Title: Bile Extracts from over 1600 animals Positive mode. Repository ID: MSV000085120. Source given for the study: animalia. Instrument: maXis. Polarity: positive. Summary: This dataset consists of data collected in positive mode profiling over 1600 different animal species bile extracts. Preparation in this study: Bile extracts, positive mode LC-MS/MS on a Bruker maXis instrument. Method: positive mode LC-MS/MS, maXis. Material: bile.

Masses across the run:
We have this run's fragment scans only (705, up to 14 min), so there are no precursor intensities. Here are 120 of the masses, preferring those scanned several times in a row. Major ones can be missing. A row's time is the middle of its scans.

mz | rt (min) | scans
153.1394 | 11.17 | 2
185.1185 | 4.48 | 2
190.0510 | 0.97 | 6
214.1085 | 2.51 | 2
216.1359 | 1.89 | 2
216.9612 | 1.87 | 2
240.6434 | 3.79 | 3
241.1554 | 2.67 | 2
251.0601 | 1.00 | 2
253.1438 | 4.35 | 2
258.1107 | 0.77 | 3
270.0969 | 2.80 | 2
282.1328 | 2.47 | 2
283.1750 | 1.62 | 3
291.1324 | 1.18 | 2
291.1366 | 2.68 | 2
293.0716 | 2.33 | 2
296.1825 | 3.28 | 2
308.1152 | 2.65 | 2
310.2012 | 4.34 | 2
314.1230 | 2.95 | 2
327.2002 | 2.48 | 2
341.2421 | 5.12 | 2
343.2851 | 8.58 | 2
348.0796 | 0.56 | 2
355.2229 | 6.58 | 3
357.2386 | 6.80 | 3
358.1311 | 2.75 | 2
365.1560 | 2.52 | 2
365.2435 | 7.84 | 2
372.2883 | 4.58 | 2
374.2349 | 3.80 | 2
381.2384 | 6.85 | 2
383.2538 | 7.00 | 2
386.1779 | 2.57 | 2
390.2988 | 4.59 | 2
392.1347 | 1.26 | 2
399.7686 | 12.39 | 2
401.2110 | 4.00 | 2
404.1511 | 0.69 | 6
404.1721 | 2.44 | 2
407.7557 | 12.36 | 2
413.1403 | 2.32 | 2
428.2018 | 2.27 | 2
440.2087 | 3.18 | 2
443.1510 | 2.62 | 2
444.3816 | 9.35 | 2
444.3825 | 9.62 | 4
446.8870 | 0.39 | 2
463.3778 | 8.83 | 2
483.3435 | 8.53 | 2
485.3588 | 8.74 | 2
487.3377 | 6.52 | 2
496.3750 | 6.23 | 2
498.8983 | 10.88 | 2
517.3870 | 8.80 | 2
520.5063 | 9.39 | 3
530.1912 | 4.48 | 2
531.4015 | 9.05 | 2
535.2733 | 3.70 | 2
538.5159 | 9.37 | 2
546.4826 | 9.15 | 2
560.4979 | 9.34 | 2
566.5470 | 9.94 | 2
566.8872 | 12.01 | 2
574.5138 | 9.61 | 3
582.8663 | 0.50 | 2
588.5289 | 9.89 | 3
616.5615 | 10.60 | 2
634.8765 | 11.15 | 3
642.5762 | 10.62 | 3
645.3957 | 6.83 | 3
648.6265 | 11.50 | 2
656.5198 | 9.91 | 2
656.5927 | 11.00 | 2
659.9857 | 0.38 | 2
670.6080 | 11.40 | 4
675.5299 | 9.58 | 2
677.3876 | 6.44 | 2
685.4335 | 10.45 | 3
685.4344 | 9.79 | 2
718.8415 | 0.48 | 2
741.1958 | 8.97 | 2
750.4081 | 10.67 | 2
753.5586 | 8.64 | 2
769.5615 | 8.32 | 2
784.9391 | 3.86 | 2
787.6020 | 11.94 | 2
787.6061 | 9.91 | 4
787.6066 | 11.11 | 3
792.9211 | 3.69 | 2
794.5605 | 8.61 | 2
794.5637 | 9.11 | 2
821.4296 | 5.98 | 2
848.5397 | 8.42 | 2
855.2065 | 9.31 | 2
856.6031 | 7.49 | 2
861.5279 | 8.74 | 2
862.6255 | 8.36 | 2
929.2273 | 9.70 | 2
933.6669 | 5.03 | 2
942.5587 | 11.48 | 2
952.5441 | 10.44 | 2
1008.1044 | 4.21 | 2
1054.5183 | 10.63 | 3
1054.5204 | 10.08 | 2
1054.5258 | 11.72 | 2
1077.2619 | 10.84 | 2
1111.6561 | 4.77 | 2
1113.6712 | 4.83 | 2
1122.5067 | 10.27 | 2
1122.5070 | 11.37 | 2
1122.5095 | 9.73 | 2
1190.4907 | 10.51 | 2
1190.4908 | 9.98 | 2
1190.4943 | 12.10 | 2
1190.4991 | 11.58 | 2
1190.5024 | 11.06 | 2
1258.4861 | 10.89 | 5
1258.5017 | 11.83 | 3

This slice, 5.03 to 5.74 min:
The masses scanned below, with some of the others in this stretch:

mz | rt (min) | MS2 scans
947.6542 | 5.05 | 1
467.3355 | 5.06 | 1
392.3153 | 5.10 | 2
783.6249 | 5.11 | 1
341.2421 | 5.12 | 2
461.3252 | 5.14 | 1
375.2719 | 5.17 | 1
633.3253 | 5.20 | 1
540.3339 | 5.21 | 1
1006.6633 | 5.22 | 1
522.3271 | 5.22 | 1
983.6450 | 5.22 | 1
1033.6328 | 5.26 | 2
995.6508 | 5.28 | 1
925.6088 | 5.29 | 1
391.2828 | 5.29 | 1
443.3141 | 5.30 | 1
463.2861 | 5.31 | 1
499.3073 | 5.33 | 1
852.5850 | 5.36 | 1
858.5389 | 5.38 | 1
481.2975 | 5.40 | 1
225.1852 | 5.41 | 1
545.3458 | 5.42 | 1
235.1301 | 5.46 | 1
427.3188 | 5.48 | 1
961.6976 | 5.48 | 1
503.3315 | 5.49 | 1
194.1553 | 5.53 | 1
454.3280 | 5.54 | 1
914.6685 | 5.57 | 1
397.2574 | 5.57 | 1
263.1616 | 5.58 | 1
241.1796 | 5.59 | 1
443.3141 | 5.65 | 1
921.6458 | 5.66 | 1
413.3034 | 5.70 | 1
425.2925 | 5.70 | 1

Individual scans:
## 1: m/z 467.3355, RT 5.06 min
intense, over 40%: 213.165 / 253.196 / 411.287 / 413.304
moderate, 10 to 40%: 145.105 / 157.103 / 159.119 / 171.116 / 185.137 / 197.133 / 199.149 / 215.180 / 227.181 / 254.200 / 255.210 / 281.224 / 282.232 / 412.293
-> The ion is C27H47O6+. (p = 1.00).
Assigned peaks: m/z 157.103 C12H13+ | m/z 159.119 C12H15+ | m/z 171.116 C13H15+ | m/z 197.133 C15H17+ | m/z 199.149 C15H19+ | m/z 213.165 C16H21+ | m/z 215.180 C16H23+ | m/z 227.181 C17H23+ | m/z 253.196 C19H25+ | m/z 255.210 C19H27+ | m/z 413.304 C27H41O3+

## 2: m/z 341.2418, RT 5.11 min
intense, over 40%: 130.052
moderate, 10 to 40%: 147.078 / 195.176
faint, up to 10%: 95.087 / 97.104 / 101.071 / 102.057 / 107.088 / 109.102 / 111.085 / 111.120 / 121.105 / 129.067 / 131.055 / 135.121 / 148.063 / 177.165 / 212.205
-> C18H33N2O4+; most likely C18H32N2O4 as [M+H]+. No structure assigned. (p = 0.90). Likely class: Carboxylic acids and derivatives.
Assigned peaks: m/z 102.057 C4H8NO2+ | m/z 129.067 C5H9N2O2+ | m/z 130.052 C5H8NO3+ | m/z 147.078 C5H11N2O3+ | m/z 177.165 C13H21+ | m/z 195.176 C13H23O+

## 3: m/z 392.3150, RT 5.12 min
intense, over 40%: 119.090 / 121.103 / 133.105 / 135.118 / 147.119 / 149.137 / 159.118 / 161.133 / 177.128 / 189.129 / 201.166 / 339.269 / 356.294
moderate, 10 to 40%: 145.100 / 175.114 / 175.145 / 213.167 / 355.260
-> C24H42NO3+; most likely C24H41NO3 as [M+H]+. No structure assigned. Much of the strong signal is not assigned to this ion.

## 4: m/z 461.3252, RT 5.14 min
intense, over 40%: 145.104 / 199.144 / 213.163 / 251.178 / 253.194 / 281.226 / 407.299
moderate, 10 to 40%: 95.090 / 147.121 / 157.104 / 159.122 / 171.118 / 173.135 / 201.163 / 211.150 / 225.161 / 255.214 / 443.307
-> Ion formula probably C28H45O5+. (p = 0.90).
Assigned peaks: m/z 171.118 C13H15+ | m/z 173.135 C13H17+ | m/z 201.163 C15H21+ | m/z 211.150 C16H19+ | m/z 213.163 C16H21+ | m/z 251.178 C19H23+ | m/z 253.194 C19H25+ | m/z 255.214 C19H27+ | m/z 281.226 C21H29+ | m/z 407.299 C28H39O2+

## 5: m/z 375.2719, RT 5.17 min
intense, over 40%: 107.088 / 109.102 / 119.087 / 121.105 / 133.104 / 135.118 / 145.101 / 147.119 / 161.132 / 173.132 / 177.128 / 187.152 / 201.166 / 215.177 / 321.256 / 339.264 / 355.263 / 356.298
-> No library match. No confident formula. Low-mass fragments fit 135.118 C10H15+, 109.102 C8H13+.

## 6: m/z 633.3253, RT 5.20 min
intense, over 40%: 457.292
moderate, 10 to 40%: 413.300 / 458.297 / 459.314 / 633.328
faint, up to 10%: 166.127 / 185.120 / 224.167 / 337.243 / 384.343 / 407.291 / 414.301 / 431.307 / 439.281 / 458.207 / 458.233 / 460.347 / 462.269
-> Ion formula probably C32H50NaO11+. (p = 0.54).
Assigned peaks: m/z 413.300 C25H42NaO3+ | m/z 439.281 C26H40NaO4+ | m/z 457.292 C26H42NaO5+ | m/z 633.328 C32H50NaO11+ (precursor)

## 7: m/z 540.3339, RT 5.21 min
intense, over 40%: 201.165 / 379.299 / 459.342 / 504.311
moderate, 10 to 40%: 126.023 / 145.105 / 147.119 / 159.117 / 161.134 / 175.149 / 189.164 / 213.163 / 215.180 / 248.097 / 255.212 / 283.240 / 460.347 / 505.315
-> Ion formula probably C29H50NO6S+. (p = 0.81). Likely class: Steroids and steroid derivatives. A better scan would help confirm this.
Chance of each structure for C29H51NO7S [M+H-H2O]+: CC(CCCC(C)C1CCC2C3C(O)CC4CC(O)CCC4(C)C3CC(O)C12C)C(=O)NCCS(=O)(=O)O: 21% | not listed: 79%
Assigned peaks: m/z 126.023 C2H8NO3S+ | m/z 145.105 C8H17S+ | m/z 147.119 C8H19S+ | m/z 159.117 C12H15+ | m/z 161.134 C12H17+ | m/z 175.149 C13H19+ | m/z 189.164 C14H21+ | m/z 201.165 C15H21+ | m/z 213.163 C16H21+ | m/z 215.180 C16H23+ | m/z 248.097 C10H18NO4S+ | m/z 255.212 C19H27+ | m/z 379.299 C27H39O+ | m/z 504.311 C29H46NO4S+

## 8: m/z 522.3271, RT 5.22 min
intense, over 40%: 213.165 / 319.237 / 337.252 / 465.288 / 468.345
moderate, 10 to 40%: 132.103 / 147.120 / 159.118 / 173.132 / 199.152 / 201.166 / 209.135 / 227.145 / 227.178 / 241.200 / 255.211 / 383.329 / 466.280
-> Ion formula probably C29H48NO5S+. A better scan would help confirm this. (p = 0.83).
Assigned peaks: m/z 132.103 C6H14NO2+ | m/z 147.120 C8H19S+ | m/z 159.118 C12H15+ | m/z 173.132 C13H17+ | m/z 199.152 C12H23S+ | m/z 213.165 C16H21+ | m/z 227.145 C16H19O+ | m/z 241.200 C15H29S+ | m/z 255.211 C19H27+ | m/z 337.252 C24H33O+ | m/z 383.329 C27H43O+

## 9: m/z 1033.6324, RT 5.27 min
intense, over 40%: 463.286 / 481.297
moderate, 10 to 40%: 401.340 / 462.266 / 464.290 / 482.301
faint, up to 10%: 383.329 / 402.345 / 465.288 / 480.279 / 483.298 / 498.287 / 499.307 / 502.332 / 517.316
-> Ion formula probably C54H97O14S2+. (p = 0.83). Likely class: Steroids and steroid derivatives.
Assigned peaks: m/z 383.329 C27H43O+ | m/z 401.340 C27H45O2+

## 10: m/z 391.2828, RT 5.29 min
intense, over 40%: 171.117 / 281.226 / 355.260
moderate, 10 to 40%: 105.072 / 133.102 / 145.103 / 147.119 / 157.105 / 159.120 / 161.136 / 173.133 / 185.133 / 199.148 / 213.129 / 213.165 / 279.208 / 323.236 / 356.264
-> The ion is C24H39O4+. (p = 1.00).
Assigned peaks: m/z 133.102 C10H13+ | m/z 145.103 C11H13+ | m/z 171.117 C13H15+ | m/z 173.133 C13H17+ | m/z 185.133 C14H17+ | m/z 199.148 C15H19+ | m/z 213.129 C15H17O+ | m/z 213.165 C16H21+ | m/z 281.226 C21H29+ | m/z 323.236 C23H31O+

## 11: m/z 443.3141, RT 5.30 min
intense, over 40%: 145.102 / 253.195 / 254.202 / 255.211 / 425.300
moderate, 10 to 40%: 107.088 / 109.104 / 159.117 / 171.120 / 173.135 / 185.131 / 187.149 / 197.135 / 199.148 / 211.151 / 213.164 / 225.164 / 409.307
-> The ion is C28H43O4+. (p = 0.99).
Assigned peaks: m/z 145.102 C11H13+ | m/z 159.117 C12H15+ | m/z 187.149 C14H19+ | m/z 197.135 C15H17+ | m/z 199.148 C15H19+ | m/z 211.151 C16H19+ | m/z 213.164 C16H21+ | m/z 225.164 C17H21+ | m/z 253.195 C19H25+ | m/z 255.211 C19H27+

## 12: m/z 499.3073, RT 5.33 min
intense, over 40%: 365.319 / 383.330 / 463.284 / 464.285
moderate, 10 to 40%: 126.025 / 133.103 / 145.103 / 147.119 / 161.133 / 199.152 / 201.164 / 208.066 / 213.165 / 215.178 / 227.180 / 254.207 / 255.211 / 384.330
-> Ion formula probably C27H47O6S+. (p = 0.76).
Assigned peaks: m/z 133.103 C7H17S+ | m/z 145.103 C11H13+ | m/z 147.119 C11H15+ | m/z 161.133 C12H17+ | m/z 199.152 C12H23S+ | m/z 201.164 C15H21+ | m/z 213.165 C16H21+ | m/z 215.178 C16H23+ | m/z 227.180 C17H23+ | m/z 255.211 C19H27+

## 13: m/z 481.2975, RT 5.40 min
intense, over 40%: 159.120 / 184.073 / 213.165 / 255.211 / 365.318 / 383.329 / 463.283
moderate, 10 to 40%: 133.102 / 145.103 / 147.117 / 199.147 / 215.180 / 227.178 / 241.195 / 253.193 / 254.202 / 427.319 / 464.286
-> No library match. No confident formula. Low-mass fragments fit 133.102 C10H13+.

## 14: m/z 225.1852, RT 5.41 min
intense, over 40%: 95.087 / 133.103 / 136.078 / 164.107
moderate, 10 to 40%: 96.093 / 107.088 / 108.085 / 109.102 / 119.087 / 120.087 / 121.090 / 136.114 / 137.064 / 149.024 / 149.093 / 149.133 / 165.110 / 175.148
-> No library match. No confident formula. Low-mass fragments fit 149.133 C11H17+, 109.102 C8H13+, 95.087 C7H11+.

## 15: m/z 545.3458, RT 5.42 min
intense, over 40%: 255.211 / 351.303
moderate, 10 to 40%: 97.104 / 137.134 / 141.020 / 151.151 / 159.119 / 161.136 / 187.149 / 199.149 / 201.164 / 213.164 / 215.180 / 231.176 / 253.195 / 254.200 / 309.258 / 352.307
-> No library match. No confident formula. Low-mass fragments fit 137.134 C10H17+.

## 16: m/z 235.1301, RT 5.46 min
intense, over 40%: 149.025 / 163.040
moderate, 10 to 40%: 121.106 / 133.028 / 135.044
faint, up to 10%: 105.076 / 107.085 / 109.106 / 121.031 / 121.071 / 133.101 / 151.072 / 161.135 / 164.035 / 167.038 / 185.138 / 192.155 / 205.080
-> The ion is C12H20NaO3+. Another ion of the same compound would help confirm this. Much of the strong signal is not assigned to this ion.

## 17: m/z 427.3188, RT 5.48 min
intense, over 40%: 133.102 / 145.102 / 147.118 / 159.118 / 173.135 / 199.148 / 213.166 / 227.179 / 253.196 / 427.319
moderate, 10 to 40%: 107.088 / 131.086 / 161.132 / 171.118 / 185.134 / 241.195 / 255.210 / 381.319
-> The ion is C28H43O3+. (p = 1.00).
Assigned peaks: m/z 131.086 C10H11+ | m/z 133.102 C10H13+ | m/z 145.102 C11H13+ | m/z 147.118 C11H15+ | m/z 159.118 C12H15+ | m/z 161.132 C12H17+ | m/z 171.118 C13H15+ | m/z 185.134 C14H17+ | m/z 199.148 C15H19+ | m/z 213.166 C16H21+ | m/z 227.179 C17H23+ | m/z 241.195 C18H25+ | m/z 253.196 C19H25+ | m/z 255.210 C19H27+ | m/z 381.319 C27H41O+ | m/z 427.319 C28H43O3+ (precursor)

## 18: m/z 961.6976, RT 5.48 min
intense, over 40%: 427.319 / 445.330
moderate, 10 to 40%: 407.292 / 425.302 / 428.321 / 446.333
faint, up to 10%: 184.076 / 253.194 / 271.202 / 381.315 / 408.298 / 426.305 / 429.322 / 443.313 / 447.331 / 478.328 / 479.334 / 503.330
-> Ion formula probably C56H97O12+. (p = 0.80).
Assigned peaks: m/z 253.194 C19H25+ | m/z 407.292 C28H39O2+ | m/z 427.319 C28H43O3+ | m/z 443.313 C28H43O4+ | m/z 445.330 C28H45O4+

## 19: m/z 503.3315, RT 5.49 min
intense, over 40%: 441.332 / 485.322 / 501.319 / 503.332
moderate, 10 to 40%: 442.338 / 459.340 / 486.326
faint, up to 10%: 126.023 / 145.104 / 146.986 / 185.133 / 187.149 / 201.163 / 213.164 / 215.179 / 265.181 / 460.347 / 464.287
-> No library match. Formula candidates: C29H47N2O3S+ 0.14. Precursor loses H2O to 485.322.

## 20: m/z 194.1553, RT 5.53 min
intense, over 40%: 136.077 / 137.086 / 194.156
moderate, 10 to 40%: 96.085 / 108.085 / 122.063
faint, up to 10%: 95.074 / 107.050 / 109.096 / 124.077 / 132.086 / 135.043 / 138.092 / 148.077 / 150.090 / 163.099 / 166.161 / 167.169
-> C12H20NO+; most likely C12H19NO as [M+H]+. No structure assigned. (p = 0.82).
Assigned peaks: m/z 136.077 C8H10NO+ | m/z 166.161 C11H20N+ | m/z 194.156 C12H20NO+ (precursor)

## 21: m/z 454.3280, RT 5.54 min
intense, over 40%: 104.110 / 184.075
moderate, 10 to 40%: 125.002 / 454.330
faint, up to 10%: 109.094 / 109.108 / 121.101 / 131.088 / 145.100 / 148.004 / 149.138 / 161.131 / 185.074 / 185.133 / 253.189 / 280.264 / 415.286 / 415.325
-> Ion formula probably C22H49NO6P+.

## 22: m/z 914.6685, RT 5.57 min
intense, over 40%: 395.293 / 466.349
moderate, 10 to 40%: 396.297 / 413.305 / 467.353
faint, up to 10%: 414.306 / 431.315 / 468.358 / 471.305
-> C54H92NO10+; most likely C27H44O5 as [2M+NH4]+. No structure assigned. (p = 0.87). Likely class: Steroids and steroid derivatives. Another ion of the same compound would help confirm this.
Assigned peaks: m/z 395.293 C27H39O2+ | m/z 413.305 C27H41O3+ | m/z 466.349 C34H44N+ | m/z 471.305 C36H39+

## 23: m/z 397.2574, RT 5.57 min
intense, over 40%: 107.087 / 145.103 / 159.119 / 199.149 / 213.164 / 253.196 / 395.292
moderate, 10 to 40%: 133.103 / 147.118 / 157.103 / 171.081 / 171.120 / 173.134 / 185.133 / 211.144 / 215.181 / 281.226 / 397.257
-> Ion formula probably C20H38NaO6+. A better scan would help confirm this. (p = 0.72).
Assigned peaks: m/z 107.087 C8H11+ | m/z 145.103 C11H13+ | m/z 147.118 C11H15+ | m/z 157.103 C12H13+ | m/z 171.081 C12H11O+ | m/z 173.134 C13H17+ | m/z 185.133 C14H17+ | m/z 199.149 C15H19+ | m/z 213.164 C16H21+ | m/z 215.181 C16H23+ | m/z 397.257 C20H38NaO6+ (precursor)

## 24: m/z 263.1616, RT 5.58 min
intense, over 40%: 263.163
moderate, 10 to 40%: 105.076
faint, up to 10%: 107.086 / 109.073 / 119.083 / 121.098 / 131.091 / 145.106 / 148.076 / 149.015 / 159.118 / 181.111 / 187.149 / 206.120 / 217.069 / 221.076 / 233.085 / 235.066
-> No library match. No confident formula. Low-mass fragments fit 107.086 C8H11+.

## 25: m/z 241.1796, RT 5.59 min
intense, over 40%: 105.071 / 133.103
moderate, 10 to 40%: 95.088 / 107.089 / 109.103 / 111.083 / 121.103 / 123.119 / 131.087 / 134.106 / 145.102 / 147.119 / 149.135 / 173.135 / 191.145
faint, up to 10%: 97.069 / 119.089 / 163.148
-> Ion formula probably C14H25O3+. Much of the strong signal is not assigned to this ion.

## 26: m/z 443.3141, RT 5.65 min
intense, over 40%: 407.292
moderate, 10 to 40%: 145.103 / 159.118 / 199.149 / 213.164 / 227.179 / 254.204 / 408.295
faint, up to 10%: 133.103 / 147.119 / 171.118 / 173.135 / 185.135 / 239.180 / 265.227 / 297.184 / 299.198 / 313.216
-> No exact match. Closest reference: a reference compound, COC(=O)C(C)=CCCC(C)C1CCC2C3C(O)CC4CC(O)CCC4(C)C3CC(O)C12C ([M+H-H2O]+ 445.3312), shifted by -2.0157 (-H2). Ion formula C28H43O4+. The scaffold is a hypothesis.
Assigned peaks: m/z 145.103 C11H13+ | m/z 159.118 C12H15+ | m/z 171.118 C13H15+ | m/z 185.135 C14H17+ | m/z 199.149 C15H19+ | m/z 213.164 C16H21+ | m/z 227.179 C17H23+ | m/z 239.180 C18H23+ | m/z 313.216 C21H29O2+ | m/z 407.292 C28H39O2+

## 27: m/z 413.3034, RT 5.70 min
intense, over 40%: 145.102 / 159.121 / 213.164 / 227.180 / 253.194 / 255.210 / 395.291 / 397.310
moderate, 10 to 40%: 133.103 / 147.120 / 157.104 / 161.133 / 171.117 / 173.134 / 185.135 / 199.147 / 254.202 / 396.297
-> C27H41O3+; most likely C27H44O5 as [M+H-2H2O]+. No structure assigned. (p = 0.71). Likely class: Steroids and steroid derivatives.
Assigned peaks: m/z 133.103 C10H13+ | m/z 145.102 C11H13+ | m/z 161.133 C12H17+ | m/z 171.117 C13H15+ | m/z 173.134 C13H17+ | m/z 199.147 C15H19+ | m/z 213.164 C16H21+ | m/z 227.180 C17H23+ | m/z 253.194 C19H25+ | m/z 255.210 C19H27+

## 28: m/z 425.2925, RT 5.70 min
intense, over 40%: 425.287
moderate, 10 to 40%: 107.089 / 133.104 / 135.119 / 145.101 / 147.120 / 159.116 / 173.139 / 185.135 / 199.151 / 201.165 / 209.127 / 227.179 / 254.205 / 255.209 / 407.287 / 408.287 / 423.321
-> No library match. No confident formula. Precursor loses H2O to 407.287. Low-mass fragments fit 135.119 C10H15+.

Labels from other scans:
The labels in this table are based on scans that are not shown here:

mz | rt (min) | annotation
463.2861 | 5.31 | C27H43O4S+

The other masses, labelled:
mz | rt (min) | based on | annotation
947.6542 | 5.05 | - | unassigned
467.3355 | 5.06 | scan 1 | C27H47O6+
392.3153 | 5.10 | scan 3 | probably C24H41NO3 [M+H]+ (the spectrum may be mixed)
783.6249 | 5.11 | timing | probably [2M+H]+ of the molecule that gives 392.3153 (C24H41NO3)
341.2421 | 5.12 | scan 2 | probably C18H32N2O4 [M+H]+
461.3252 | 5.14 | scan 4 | tentatively C28H45O5+
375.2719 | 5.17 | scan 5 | unassigned
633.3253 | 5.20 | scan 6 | tentatively C32H50NaO11+
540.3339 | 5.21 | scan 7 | tentatively C29H50NO6S+
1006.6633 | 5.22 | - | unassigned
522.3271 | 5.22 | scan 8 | tentatively C29H48NO5S+
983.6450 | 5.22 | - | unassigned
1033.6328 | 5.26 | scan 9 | tentatively C54H97O14S2+
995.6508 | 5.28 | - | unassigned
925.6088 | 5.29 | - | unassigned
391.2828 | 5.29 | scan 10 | C24H39O4+
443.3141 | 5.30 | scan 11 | C28H43O4+
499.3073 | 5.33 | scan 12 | tentatively C27H47O6S+
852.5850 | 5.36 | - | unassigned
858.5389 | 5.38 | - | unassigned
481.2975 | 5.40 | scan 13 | unassigned
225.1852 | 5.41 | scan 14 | unassigned
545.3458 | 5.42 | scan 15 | unassigned
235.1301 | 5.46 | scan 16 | probably C12H20NaO3+ (the spectrum may be mixed)
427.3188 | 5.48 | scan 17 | C28H43O3+
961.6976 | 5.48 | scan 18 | tentatively C56H97O12+
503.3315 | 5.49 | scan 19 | unassigned
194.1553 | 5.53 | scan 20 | probably C12H19NO [M+H]+
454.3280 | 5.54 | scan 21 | tentatively C22H49NO6P+
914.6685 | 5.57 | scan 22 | probably C27H44O5 [2M+NH4]+
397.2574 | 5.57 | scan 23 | tentatively C20H38NaO6+
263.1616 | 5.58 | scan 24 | unassigned
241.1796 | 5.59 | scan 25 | tentatively C14H25O3+ (the spectrum may be mixed)
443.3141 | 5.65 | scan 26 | C28H43O4+
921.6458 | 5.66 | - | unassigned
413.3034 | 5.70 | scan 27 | probably C27H44O5 [M+H-2H2O]+
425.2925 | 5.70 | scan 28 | unassigned

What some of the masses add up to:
- At 5.10 min, 2 masses probably come from one molecule, C24H41NO3: 392.3153 [M+H]+ and 783.6249 [2M+H]+.